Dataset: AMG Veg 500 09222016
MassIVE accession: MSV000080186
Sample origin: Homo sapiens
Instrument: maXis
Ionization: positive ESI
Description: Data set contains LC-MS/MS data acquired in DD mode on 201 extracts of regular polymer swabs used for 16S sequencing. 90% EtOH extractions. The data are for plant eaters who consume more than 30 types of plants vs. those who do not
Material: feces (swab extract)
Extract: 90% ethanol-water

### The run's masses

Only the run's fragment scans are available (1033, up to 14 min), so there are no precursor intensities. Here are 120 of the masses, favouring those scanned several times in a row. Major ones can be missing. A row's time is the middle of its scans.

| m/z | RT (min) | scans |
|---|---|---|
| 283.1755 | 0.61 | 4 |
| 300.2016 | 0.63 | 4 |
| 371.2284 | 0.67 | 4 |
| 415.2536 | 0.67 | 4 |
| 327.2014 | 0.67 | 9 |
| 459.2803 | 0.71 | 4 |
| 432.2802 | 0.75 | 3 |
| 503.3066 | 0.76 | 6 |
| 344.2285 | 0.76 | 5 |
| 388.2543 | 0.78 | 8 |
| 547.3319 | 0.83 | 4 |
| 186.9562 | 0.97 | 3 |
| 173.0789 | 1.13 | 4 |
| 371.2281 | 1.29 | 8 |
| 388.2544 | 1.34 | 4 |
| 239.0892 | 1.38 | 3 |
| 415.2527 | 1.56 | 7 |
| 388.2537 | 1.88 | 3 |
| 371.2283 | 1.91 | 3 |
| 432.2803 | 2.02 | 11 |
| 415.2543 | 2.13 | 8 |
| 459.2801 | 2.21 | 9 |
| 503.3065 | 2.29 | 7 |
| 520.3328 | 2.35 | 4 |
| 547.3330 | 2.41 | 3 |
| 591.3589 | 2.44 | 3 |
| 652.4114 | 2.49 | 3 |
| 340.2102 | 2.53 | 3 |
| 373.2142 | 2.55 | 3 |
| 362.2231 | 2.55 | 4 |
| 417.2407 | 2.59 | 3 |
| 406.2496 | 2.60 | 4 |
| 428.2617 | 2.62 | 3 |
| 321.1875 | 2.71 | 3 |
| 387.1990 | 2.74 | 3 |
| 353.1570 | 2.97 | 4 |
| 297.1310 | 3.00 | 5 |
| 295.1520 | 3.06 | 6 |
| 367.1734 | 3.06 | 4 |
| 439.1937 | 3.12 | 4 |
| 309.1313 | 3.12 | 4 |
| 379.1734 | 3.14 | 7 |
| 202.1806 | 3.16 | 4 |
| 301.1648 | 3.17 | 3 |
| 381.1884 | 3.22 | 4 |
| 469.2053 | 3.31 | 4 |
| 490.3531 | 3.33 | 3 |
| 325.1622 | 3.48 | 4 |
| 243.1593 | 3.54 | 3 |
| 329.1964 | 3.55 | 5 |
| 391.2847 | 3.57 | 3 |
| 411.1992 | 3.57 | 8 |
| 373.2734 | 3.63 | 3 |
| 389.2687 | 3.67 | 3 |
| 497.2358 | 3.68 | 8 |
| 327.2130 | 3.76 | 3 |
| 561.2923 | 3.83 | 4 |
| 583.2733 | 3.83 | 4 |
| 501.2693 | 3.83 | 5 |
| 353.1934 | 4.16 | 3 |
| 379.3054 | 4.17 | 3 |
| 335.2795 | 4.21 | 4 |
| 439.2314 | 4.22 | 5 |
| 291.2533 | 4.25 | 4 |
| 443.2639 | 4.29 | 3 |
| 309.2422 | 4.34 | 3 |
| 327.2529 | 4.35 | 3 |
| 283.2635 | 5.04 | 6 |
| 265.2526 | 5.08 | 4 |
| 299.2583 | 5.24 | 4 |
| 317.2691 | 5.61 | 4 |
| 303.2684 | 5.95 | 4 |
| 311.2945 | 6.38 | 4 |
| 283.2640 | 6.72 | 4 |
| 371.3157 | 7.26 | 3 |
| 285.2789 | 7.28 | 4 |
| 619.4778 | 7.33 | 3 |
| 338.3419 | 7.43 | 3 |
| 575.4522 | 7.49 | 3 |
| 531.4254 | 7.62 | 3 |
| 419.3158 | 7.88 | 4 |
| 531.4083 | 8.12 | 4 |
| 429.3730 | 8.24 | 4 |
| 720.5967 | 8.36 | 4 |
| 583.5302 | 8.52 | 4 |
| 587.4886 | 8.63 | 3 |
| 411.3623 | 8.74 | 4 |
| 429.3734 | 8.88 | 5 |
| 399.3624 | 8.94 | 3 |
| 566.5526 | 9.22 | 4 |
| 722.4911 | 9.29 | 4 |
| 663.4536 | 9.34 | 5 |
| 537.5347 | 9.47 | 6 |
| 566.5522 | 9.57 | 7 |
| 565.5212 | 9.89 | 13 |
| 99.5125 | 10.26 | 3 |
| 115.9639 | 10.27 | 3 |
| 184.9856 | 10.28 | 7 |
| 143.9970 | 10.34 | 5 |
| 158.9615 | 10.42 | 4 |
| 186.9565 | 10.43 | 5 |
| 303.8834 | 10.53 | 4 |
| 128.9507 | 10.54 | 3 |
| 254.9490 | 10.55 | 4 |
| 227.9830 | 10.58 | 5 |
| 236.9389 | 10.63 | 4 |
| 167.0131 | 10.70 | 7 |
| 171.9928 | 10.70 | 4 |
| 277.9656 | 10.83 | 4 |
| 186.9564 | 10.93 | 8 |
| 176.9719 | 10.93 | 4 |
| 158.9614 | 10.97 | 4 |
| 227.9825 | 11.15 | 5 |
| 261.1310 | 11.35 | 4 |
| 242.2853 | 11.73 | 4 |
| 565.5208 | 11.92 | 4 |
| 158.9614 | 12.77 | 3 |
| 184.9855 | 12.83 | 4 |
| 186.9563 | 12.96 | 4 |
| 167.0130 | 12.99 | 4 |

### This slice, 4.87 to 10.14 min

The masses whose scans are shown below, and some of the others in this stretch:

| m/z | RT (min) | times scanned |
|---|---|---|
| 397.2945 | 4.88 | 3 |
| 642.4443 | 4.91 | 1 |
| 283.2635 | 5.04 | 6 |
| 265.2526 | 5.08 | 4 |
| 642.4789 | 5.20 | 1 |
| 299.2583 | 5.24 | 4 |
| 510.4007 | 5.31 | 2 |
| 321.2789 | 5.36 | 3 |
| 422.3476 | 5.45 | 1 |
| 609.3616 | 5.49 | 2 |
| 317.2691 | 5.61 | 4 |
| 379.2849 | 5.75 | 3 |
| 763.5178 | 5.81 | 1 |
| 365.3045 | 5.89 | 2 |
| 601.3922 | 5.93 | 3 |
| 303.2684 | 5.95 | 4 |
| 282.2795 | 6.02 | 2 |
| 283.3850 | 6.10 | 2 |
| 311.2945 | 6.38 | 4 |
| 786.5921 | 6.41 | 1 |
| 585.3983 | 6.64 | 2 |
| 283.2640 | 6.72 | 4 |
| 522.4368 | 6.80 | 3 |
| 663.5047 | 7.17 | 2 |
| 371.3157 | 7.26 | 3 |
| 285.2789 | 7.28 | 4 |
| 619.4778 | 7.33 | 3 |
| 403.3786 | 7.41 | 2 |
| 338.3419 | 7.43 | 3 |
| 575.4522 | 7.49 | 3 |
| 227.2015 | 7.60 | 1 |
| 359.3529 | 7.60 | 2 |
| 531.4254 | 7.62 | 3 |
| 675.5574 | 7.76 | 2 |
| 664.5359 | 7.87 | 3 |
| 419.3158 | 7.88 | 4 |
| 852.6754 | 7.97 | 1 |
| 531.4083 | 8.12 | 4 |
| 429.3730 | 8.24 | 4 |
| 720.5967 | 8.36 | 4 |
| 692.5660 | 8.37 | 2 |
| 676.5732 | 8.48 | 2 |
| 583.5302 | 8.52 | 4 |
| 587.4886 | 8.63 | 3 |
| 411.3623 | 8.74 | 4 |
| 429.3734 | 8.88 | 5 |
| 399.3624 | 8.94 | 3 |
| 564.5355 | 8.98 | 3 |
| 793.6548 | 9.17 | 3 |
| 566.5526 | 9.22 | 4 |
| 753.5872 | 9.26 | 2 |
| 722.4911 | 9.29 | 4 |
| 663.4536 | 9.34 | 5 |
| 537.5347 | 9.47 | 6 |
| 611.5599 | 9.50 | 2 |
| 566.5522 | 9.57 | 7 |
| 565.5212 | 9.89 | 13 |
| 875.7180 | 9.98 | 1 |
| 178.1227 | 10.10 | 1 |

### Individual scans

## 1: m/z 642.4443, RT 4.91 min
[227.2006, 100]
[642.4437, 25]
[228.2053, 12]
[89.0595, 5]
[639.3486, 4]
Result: Tentatively CCCCCCCCCCCC(=O)OCCOCCOCCOCCOCCOCCOCCOCCOCCC(=O)O or a related isomer (C31H60O12, [M+NH4]+).
Chance of each structure for C31H60O12 [M+NH4]+: 44% CCCCCCCCCCCC(=O)OCCOCCOCCOCCOCCOCCOCCOCCOCCC(=O)O | 18% CCCCCCCCCCCC(=O)OCCOCCOCCOCCOCCOCCOCCOCCOCC(=O)OC | 38% not listed
Fragment ions: m/z 89.0595 C4H9O2+ | m/z 227.2006 C14H27O2+ | m/z 642.4437 C31H64NO12+ (precursor)

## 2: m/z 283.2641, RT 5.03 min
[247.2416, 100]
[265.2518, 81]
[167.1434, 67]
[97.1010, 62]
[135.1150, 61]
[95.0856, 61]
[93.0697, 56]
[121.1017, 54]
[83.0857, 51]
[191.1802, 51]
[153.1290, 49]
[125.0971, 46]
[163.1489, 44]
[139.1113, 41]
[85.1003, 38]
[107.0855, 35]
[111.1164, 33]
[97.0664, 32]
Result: The ion is C18H35O2+.
Fragment ions: m/z 83.0857 C6H11+ | m/z 85.1003 C6H13+ (loss of C12H22O2) | m/z 93.0697 C7H9+ | m/z 95.0856 C7H11+ (loss of C11H24O2) | m/z 97.1010 C7H13+ (loss of C11H22O2) | m/z 107.0855 C8H11+ | m/z 111.1164 C8H15+ (loss of C10H20O2) | m/z 121.1017 C9H13+ | m/z 139.1113 C9H15O+ (loss of C9H20O) | m/z 167.1434 C11H19O+ (loss of C7H16O) | m/z 247.2416 C18H31+ (loss of 2 H2O) | m/z 265.2518 C18H33O+ (loss of H2O)

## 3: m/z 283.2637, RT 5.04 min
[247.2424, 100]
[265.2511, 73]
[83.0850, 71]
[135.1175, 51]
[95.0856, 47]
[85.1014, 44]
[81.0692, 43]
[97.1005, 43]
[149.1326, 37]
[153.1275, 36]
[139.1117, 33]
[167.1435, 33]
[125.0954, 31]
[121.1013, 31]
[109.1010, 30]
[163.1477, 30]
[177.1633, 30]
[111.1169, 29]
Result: The ion is C18H35O2+.
Fragment ions: m/z 81.0692 C6H9+ | m/z 83.0850 C6H11+ | m/z 85.1014 C6H13+ (loss of C12H22O2) | m/z 95.0856 C7H11+ (loss of C11H24O2) | m/z 97.1005 C7H13+ (loss of C11H22O2) | m/z 109.1010 C8H13+ (loss of C10H22O2) | m/z 111.1169 C8H15+ (loss of C10H20O2) | m/z 121.1013 C9H13+ | m/z 125.0954 C8H13O+ (loss of C10H22O) | m/z 135.1175 C10H15+ | m/z 139.1117 C9H15O+ (loss of C9H20O) | m/z 149.1326 C11H17+ | m/z 153.1275 C10H17O+ (loss of C8H18O) | m/z 167.1435 C11H19O+ (loss of C7H16O) | m/z 247.2424 C18H31+ (loss of 2 H2O)

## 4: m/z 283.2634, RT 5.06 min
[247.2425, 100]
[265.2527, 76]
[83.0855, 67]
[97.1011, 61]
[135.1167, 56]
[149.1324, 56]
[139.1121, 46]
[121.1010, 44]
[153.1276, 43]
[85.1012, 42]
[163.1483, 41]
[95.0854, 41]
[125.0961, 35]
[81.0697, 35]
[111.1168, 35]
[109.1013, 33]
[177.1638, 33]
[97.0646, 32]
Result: The ion is C18H35O2+.
Fragment ions: m/z 81.0697 C6H9+ | m/z 83.0855 C6H11+ | m/z 85.1012 C6H13+ (loss of C12H22O2) | m/z 95.0854 C7H11+ (loss of C11H24O2) | m/z 97.0646 C6H9O+ (loss of C12H26O) | m/z 97.1011 C7H13+ (loss of C11H22O2) | m/z 109.1013 C8H13+ (loss of C10H22O2) | m/z 111.1168 C8H15+ (loss of C10H20O2) | m/z 121.1010 C9H13+ | m/z 125.0961 C8H13O+ (loss of C10H22O) | m/z 135.1167 C10H15+ | m/z 139.1121 C9H15O+ (loss of C9H20O) | m/z 149.1324 C11H17+ | m/z 153.1276 C10H17O+ (loss of C8H18O) | m/z 247.2425 C18H31+ (loss of 2 H2O) | m/z 265.2527 C18H33O+ (loss of H2O)

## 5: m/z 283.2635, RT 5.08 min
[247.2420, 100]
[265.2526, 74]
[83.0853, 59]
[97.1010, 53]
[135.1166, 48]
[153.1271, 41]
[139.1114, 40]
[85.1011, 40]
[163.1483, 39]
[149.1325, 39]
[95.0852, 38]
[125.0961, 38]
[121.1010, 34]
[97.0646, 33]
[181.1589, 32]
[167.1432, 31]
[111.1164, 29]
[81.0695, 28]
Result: The ion is C18H35O2+.
Fragment ions: m/z 81.0695 C6H9+ | m/z 83.0853 C6H11+ | m/z 85.1011 C6H13+ (loss of C12H22O2) | m/z 95.0852 C7H11+ (loss of C11H24O2) | m/z 97.0646 C6H9O+ (loss of C12H26O) | m/z 97.1010 C7H13+ (loss of C11H22O2) | m/z 111.1164 C8H15+ (loss of C10H20O2) | m/z 121.1010 C9H13+ | m/z 125.0961 C8H13O+ (loss of C10H22O) | m/z 135.1166 C10H15+ | m/z 139.1114 C9H15O+ (loss of C9H20O) | m/z 149.1325 C11H17+ | m/z 153.1271 C10H17O+ (loss of C8H18O) | m/z 167.1432 C11H19O+ (loss of C7H16O) | m/z 181.1589 C12H21O+ (loss of C6H14O) | m/z 247.2420 C18H31+ (loss of 2 H2O) | m/z 265.2526 C18H33O+ (loss of H2O)

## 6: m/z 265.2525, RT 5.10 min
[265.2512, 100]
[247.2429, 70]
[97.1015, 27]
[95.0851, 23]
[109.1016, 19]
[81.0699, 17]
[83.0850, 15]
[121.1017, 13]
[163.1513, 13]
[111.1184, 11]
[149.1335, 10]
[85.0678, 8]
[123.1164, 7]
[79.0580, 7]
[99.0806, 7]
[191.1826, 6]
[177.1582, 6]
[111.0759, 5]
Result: The ion is C18H33O+. Class: Fatty Acyls.
Fragment ions: m/z 81.0699 C6H9+ (loss of C12H24O) | m/z 83.0850 C6H11+ (loss of C12H22O) | m/z 95.0851 C7H11+ (loss of C11H22O) | m/z 97.1015 C7H13+ (loss of C11H20O) | m/z 99.0806 C6H11O+ (loss of C12H22) | m/z 109.1016 C8H13+ (loss of C10H20O) | m/z 121.1017 C9H13+ (loss of C9H20O) | m/z 123.1164 C9H15+ (loss of C9H18O) | m/z 247.2429 C18H31+ (loss of H2O) | m/z 265.2512 C18H33O+ (precursor)

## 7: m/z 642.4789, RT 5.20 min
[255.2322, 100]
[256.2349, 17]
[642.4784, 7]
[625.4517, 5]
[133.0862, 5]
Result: Tentatively CCCCCCCCCCCCCC(=O)OCCOCCOCCOCCOCCOCCOCCOCCOCCO or a related isomer (C32H64O11, [M+NH4]+). Class: Fatty Acyls.
Fragment ions: m/z 133.0862 C6H13O3+ | m/z 255.2322 C16H31O2+ | m/z 625.4517 C32H65O11+ (loss of NH3) | m/z 642.4784 C32H68NO11+ (precursor)

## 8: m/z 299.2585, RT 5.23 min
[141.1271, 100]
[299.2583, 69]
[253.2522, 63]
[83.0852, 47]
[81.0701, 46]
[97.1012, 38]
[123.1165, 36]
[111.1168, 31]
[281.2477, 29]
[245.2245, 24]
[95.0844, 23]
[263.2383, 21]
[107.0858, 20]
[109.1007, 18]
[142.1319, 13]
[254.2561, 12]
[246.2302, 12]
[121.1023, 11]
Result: The ion is C18H35O3+.
Fragment ions: m/z 81.0701 C6H9+ | m/z 83.0852 C6H11+ | m/z 97.1012 C7H13+ | m/z 107.0858 C8H11+ | m/z 109.1007 C8H13+ (loss of C10H22O3) | m/z 111.1168 C8H15+ (loss of C10H20O3) | m/z 123.1165 C9H15+ (loss of C9H20O3) | m/z 141.1271 C9H17O+ (loss of C9H18O2) | m/z 253.2522 C17H33O+ (loss of CH2O2) | m/z 281.2477 C18H33O2+ (loss of H2O) | m/z 299.2583 C18H35O3+ (precursor)

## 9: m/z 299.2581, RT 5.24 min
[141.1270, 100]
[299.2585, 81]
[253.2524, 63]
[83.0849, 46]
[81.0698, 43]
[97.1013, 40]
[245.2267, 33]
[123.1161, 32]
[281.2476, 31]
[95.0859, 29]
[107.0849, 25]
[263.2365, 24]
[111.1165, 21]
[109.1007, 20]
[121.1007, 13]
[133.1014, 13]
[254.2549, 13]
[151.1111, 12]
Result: The ion is C18H35O3+.
Fragment ions: m/z 81.0698 C6H9+ | m/z 83.0849 C6H11+ | m/z 95.0859 C7H11+ | m/z 97.1013 C7H13+ | m/z 107.0849 C8H11+ | m/z 109.1007 C8H13+ (loss of C10H22O3) | m/z 111.1165 C8H15+ (loss of C10H20O3) | m/z 121.1007 C9H13+ | m/z 123.1161 C9H15+ (loss of C9H20O3) | m/z 133.1014 C10H13+ | m/z 141.1270 C9H17O+ (loss of C9H18O2) | m/z 151.1111 C10H15O+ | m/z 245.2267 C18H29+ (loss of 3 H2O) | m/z 253.2524 C17H33O+ (loss of CH2O2) | m/z 263.2365 C18H31O+ (loss of 2 H2O) | m/z 281.2476 C18H33O2+ (loss of H2O) | m/z 299.2585 C18H35O3+ (precursor)

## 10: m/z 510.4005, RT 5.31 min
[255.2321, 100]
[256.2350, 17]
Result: Tentatively CCCCCCCCCCCCCC(=O)OCCOCCOCCOCCOCCOCCO or a related isomer (C26H52O8, [M+NH4]+). Class: Fatty Acyls.
Fragment ions: m/z 255.2321 C16H31O2+

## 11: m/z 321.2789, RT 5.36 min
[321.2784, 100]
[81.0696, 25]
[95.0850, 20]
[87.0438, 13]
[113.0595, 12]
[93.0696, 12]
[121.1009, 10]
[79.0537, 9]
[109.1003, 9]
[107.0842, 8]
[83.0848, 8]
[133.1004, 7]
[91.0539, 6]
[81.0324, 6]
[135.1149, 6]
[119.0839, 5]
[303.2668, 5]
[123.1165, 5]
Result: The ion is C21H37O2+.
Fragment ions: m/z 79.0537 C6H7+ | m/z 81.0696 C6H9+ | m/z 83.0848 C6H11+ | m/z 87.0438 C4H7O2+ | m/z 91.0539 C7H7+ | m/z 93.0696 C7H9+ | m/z 95.0850 C7H11+ | m/z 109.1003 C8H13+ | m/z 113.0595 C6H9O2+ | m/z 121.1009 C9H13+ | m/z 123.1165 C9H15+ (loss of C12H22O2) | m/z 133.1004 C10H13+ (loss of C11H24O2) | m/z 321.2784 C21H37O2+ (precursor)

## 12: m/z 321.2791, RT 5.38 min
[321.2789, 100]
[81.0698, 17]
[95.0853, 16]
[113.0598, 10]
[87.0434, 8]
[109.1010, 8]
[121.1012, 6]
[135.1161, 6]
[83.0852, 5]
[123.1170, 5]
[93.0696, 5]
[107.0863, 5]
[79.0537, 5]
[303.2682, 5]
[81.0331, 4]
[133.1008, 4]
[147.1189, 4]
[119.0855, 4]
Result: The ion is C21H37O2+.
Fragment ions: m/z 79.0537 C6H7+ | m/z 81.0331 C5H5O+ | m/z 81.0698 C6H9+ | m/z 83.0852 C6H11+ | m/z 87.0434 C4H7O2+ | m/z 93.0696 C7H9+ | m/z 95.0853 C7H11+ | m/z 107.0863 C8H11+ | m/z 109.1010 C8H13+ | m/z 113.0598 C6H9O2+ | m/z 119.0855 C9H11+ | m/z 121.1012 C9H13+ | m/z 123.1170 C9H15+ (loss of C12H22O2) | m/z 133.1008 C10H13+ (loss of C11H24O2) | m/z 135.1161 C10H15+ (loss of C11H22O2) | m/z 303.2682 C21H35O+ (loss of H2O) | m/z 321.2789 C21H37O2+ (precursor)

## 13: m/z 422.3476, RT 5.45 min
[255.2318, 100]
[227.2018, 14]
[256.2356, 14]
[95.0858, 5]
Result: The ion is C22H48NO6+. Much of the strong signal is not assigned to this ion.

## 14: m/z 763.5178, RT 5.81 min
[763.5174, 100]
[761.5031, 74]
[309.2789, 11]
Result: Best ion formula, uncertain: C38H76NaO13+. Another ion of the same compound would help confirm this.

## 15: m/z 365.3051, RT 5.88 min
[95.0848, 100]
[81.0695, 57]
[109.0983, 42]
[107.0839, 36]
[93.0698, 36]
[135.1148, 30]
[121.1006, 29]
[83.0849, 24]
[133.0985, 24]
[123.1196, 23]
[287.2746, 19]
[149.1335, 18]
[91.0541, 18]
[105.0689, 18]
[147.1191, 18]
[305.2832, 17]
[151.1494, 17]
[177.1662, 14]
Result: The ion is C23H41O3+. This scan alone may not settle the call.
Fragment ions: m/z 81.0695 C6H9+ | m/z 83.0849 C6H11+ | m/z 91.0541 C7H7+ | m/z 93.0698 C7H9+ | m/z 95.0848 C7H11+ | m/z 105.0689 C8H9+ | m/z 121.1006 C9H13+ | m/z 305.2832 C21H37O+ (loss of C2H4O2)

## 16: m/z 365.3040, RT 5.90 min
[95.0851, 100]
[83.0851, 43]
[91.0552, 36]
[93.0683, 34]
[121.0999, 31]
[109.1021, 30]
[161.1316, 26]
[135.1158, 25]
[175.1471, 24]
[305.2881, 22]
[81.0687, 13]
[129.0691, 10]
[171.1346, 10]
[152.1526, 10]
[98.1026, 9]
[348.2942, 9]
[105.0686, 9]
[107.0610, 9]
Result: The ion is C23H41O3+.
Fragment ions: m/z 83.0851 C6H11+ | m/z 91.0552 C7H7+ | m/z 95.0851 C7H11+ | m/z 109.1021 C8H13+ | m/z 129.0691 C10H9+ | m/z 161.1316 C12H17+

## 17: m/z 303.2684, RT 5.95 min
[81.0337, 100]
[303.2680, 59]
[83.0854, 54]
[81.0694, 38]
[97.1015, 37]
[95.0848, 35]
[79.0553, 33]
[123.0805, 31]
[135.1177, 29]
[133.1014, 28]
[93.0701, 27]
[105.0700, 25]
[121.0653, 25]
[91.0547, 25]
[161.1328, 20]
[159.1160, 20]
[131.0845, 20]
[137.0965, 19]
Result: The ion is C21H35O+.
Chance of each structure for C21H34O [M+H]+: 11% 2-[(8Z,11Z)-heptadeca-8,11-dienyl]furan, CCCCCC=CCC=CCCCCCCCc1ccco1 | 89% not listed
Fragment ions: m/z 81.0337 C5H5O+ | m/z 81.0694 C6H9+ | m/z 83.0854 C6H11+ | m/z 91.0547 C7H7+ | m/z 93.0701 C7H9+ | m/z 95.0848 C7H11+ | m/z 97.1015 C7H13+ | m/z 105.0700 C8H9+ (loss of C13H26O) | m/z 121.0653 C8H9O+ (loss of C13H26) | m/z 123.0805 C8H11O+ (loss of C13H24) | m/z 131.0845 C10H11+ (loss of C11H24O) | m/z 133.1014 C10H13+ (loss of C11H22O) | m/z 135.1177 C10H15+ (loss of C11H20O) | m/z 137.0965 C9H13O+ (loss of C12H22) | m/z 159.1160 C12H15+ (loss of C9H20O) | m/z 161.1328 C12H17+ (loss of C9H18O) | m/z 303.2680 C21H35O+ (precursor)

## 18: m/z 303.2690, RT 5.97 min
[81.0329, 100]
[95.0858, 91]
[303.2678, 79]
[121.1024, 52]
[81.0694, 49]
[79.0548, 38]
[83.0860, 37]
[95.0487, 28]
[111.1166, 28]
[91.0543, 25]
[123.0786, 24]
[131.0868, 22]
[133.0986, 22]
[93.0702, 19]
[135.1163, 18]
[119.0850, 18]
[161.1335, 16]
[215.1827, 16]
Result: The ion is C21H35O+.
Chance of each structure for C21H34O [M+H]+: 11% 2-[(8Z,11Z)-heptadeca-8,11-dienyl]furan, CCCCCC=CCC=CCCCCCCCc1ccco1 | 89% not listed
Fragment ions: m/z 79.0548 C6H7+ | m/z 81.0329 C5H5O+ | m/z 81.0694 C6H9+ | m/z 83.0860 C6H11+ | m/z 91.0543 C7H7+ | m/z 93.0702 C7H9+ | m/z 95.0487 C6H7O+ | m/z 95.0858 C7H11+ | m/z 111.1166 C8H15+ (loss of C13H20O) | m/z 119.0850 C9H11+ (loss of C12H24O) | m/z 135.1163 C10H15+ (loss of C11H20O) | m/z 303.2678 C21H35O+ (precursor)

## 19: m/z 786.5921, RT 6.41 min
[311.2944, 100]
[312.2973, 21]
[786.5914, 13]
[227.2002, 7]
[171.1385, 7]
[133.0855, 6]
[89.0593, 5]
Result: Tentatively CCCCCCCCCCCCCCCCCC(=O)OCCOCCOCCOCCOCCOCCOCCOCCOCCOCCOCCO or a related isomer (C40H80O13, [M+NH4]+).
Fragment ions: m/z 89.0593 C4H9O2+ | m/z 133.0855 C6H13O3+ | m/z 171.1385 C10H19O2+ | m/z 227.2002 C14H27O2+ | m/z 311.2944 C20H39O2+ | m/z 786.5914 C40H84NO13+ (precursor)

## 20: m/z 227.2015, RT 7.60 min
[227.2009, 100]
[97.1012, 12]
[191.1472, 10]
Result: Best ion formula, uncertain: C14H27O2+. This scan alone may not settle the call.
Fragment ions: m/z 97.1012 C7H13+ (loss of C7H14O2) | m/z 227.2009 C14H27O2+ (precursor)

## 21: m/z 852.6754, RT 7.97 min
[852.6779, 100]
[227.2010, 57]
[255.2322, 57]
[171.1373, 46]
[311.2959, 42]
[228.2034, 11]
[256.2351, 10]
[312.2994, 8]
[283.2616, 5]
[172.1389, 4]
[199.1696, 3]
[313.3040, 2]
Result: Best ion formula, uncertain: C46H94NO12+. Another ion of the same compound would help confirm this.
Fragment ions: m/z 171.1373 C10H19O2+ | m/z 199.1696 C12H23O2+ | m/z 227.2010 C14H27O2+ | m/z 255.2322 C16H31O2+ | m/z 852.6779 C46H94NO12+ (precursor)

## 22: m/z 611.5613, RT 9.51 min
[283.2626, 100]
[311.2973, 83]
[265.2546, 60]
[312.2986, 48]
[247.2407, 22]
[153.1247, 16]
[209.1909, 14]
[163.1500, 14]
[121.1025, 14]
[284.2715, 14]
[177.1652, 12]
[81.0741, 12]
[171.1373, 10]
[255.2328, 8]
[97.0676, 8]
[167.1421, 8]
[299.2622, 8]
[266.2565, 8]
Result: Likely formula C38H74O5 ([M+H]+, ion C38H75O5+).

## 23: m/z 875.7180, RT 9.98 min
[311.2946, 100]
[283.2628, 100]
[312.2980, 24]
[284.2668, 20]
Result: Tentatively CCCCCCCCCCCCCCCCCC(=O)OCCOCCOCCOCCOCCOCCOCCOCCOC(=O)CCCCCCCCCCCCCCC or a related isomer (C50H98O11, [M+H]+).
Chance of each structure for C50H98O11 [M+H]+: 40% CCCCCCCCCCCCCCCCCC(=O)OCCOCCOCCOCCOCCOCCOCCOCCOC(=O)CCCCCCCCCCCCCCC | 60% not listed
Fragment ions: m/z 283.2628 C18H35O2+ | m/z 311.2946 C20H39O2+

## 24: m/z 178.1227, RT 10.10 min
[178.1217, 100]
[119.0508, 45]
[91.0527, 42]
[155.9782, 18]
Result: Best ion formula, uncertain: C11H16NO+.

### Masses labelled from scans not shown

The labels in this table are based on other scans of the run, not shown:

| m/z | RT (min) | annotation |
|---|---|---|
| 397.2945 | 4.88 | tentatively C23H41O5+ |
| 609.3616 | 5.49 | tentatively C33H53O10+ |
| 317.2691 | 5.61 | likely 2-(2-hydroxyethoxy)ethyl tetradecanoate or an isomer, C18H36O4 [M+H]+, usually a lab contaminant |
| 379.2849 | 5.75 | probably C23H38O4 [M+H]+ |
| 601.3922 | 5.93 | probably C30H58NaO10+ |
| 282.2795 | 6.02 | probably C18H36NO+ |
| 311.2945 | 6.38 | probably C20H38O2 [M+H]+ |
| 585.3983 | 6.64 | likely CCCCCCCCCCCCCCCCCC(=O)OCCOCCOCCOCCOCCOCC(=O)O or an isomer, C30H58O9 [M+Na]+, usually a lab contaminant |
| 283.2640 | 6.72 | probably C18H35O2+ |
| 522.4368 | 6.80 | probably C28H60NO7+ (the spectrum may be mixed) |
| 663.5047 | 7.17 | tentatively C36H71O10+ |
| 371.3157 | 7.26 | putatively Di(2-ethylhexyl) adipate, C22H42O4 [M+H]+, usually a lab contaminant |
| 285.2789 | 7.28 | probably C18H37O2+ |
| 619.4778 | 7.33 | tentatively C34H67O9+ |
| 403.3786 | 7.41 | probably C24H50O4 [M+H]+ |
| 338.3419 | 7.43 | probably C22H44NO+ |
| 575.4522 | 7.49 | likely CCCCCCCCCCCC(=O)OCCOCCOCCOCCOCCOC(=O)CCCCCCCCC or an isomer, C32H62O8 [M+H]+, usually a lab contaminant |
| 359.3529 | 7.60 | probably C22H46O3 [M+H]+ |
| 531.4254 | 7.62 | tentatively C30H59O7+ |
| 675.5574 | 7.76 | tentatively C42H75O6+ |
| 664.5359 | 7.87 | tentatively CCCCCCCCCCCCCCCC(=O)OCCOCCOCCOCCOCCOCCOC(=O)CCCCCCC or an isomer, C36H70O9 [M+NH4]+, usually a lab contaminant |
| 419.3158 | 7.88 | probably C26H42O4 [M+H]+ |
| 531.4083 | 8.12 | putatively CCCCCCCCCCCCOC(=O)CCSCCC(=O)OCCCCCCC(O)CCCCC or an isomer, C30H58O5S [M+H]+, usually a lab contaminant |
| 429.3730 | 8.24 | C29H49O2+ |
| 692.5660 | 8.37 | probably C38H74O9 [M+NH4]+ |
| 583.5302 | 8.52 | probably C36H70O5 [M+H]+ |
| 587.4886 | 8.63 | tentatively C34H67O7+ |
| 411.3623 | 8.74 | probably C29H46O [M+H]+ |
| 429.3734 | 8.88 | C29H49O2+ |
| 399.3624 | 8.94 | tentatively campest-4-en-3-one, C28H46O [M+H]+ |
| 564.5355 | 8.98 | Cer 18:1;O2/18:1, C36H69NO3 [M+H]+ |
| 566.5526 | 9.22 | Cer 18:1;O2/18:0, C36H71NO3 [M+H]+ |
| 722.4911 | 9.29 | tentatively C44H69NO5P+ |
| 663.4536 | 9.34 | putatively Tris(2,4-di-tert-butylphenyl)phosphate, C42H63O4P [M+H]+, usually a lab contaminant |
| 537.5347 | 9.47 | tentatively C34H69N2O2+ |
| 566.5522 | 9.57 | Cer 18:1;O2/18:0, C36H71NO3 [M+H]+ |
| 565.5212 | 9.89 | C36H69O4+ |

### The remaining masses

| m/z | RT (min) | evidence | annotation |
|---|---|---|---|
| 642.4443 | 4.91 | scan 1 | tentatively CCCCCCCCCCCC(=O)OCCOCCOCCOCCOCCOCCOCCOCCOCCC(=O)O or an isomer, C31H60O12 [M+NH4]+, usually a lab contaminant |
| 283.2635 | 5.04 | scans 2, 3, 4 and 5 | C18H35O2+ |
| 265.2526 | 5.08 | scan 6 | C18H33O+ |
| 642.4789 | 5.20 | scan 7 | tentatively CCCCCCCCCCCCCC(=O)OCCOCCOCCOCCOCCOCCOCCOCCOCCO or an isomer, C32H64O11 [M+NH4]+, usually a lab contaminant |
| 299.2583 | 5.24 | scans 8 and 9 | C18H35O3+ |
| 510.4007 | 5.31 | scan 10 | tentatively CCCCCCCCCCCCCC(=O)OCCOCCOCCOCCOCCOCCO or an isomer, C26H52O8 [M+NH4]+, usually a lab contaminant |
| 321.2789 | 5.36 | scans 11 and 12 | C21H37O2+ |
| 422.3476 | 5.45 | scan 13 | probably C22H48NO6+ (the spectrum may be mixed) |
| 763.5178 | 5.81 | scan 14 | tentatively C38H76NaO13+ |
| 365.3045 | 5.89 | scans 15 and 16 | probably C23H41O3+ |
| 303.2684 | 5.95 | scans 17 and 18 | C21H35O+ |
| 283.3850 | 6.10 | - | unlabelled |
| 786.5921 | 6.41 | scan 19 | tentatively CCCCCCCCCCCCCCCCCC(=O)OCCOCCOCCOCCOCCOCCOCCOCCOCCOCCOCCO or an isomer, C40H80O13 [M+NH4]+, usually a lab contaminant |
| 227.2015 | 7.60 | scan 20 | tentatively C14H27O2+ |
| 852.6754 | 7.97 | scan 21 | tentatively C46H94NO12+ |
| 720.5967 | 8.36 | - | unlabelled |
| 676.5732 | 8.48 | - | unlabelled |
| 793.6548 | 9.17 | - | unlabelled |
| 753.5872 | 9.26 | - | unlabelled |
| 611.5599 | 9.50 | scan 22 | probably C38H74O5 [M+H]+ |
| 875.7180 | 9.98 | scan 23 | tentatively CCCCCCCCCCCCCCCCCC(=O)OCCOCCOCCOCCOCCOCCOCCOCCOC(=O)CCCCCCCCCCCCCCC or an isomer, C50H98O11 [M+H]+, usually a lab contaminant |
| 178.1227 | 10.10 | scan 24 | tentatively C11H16NO+ |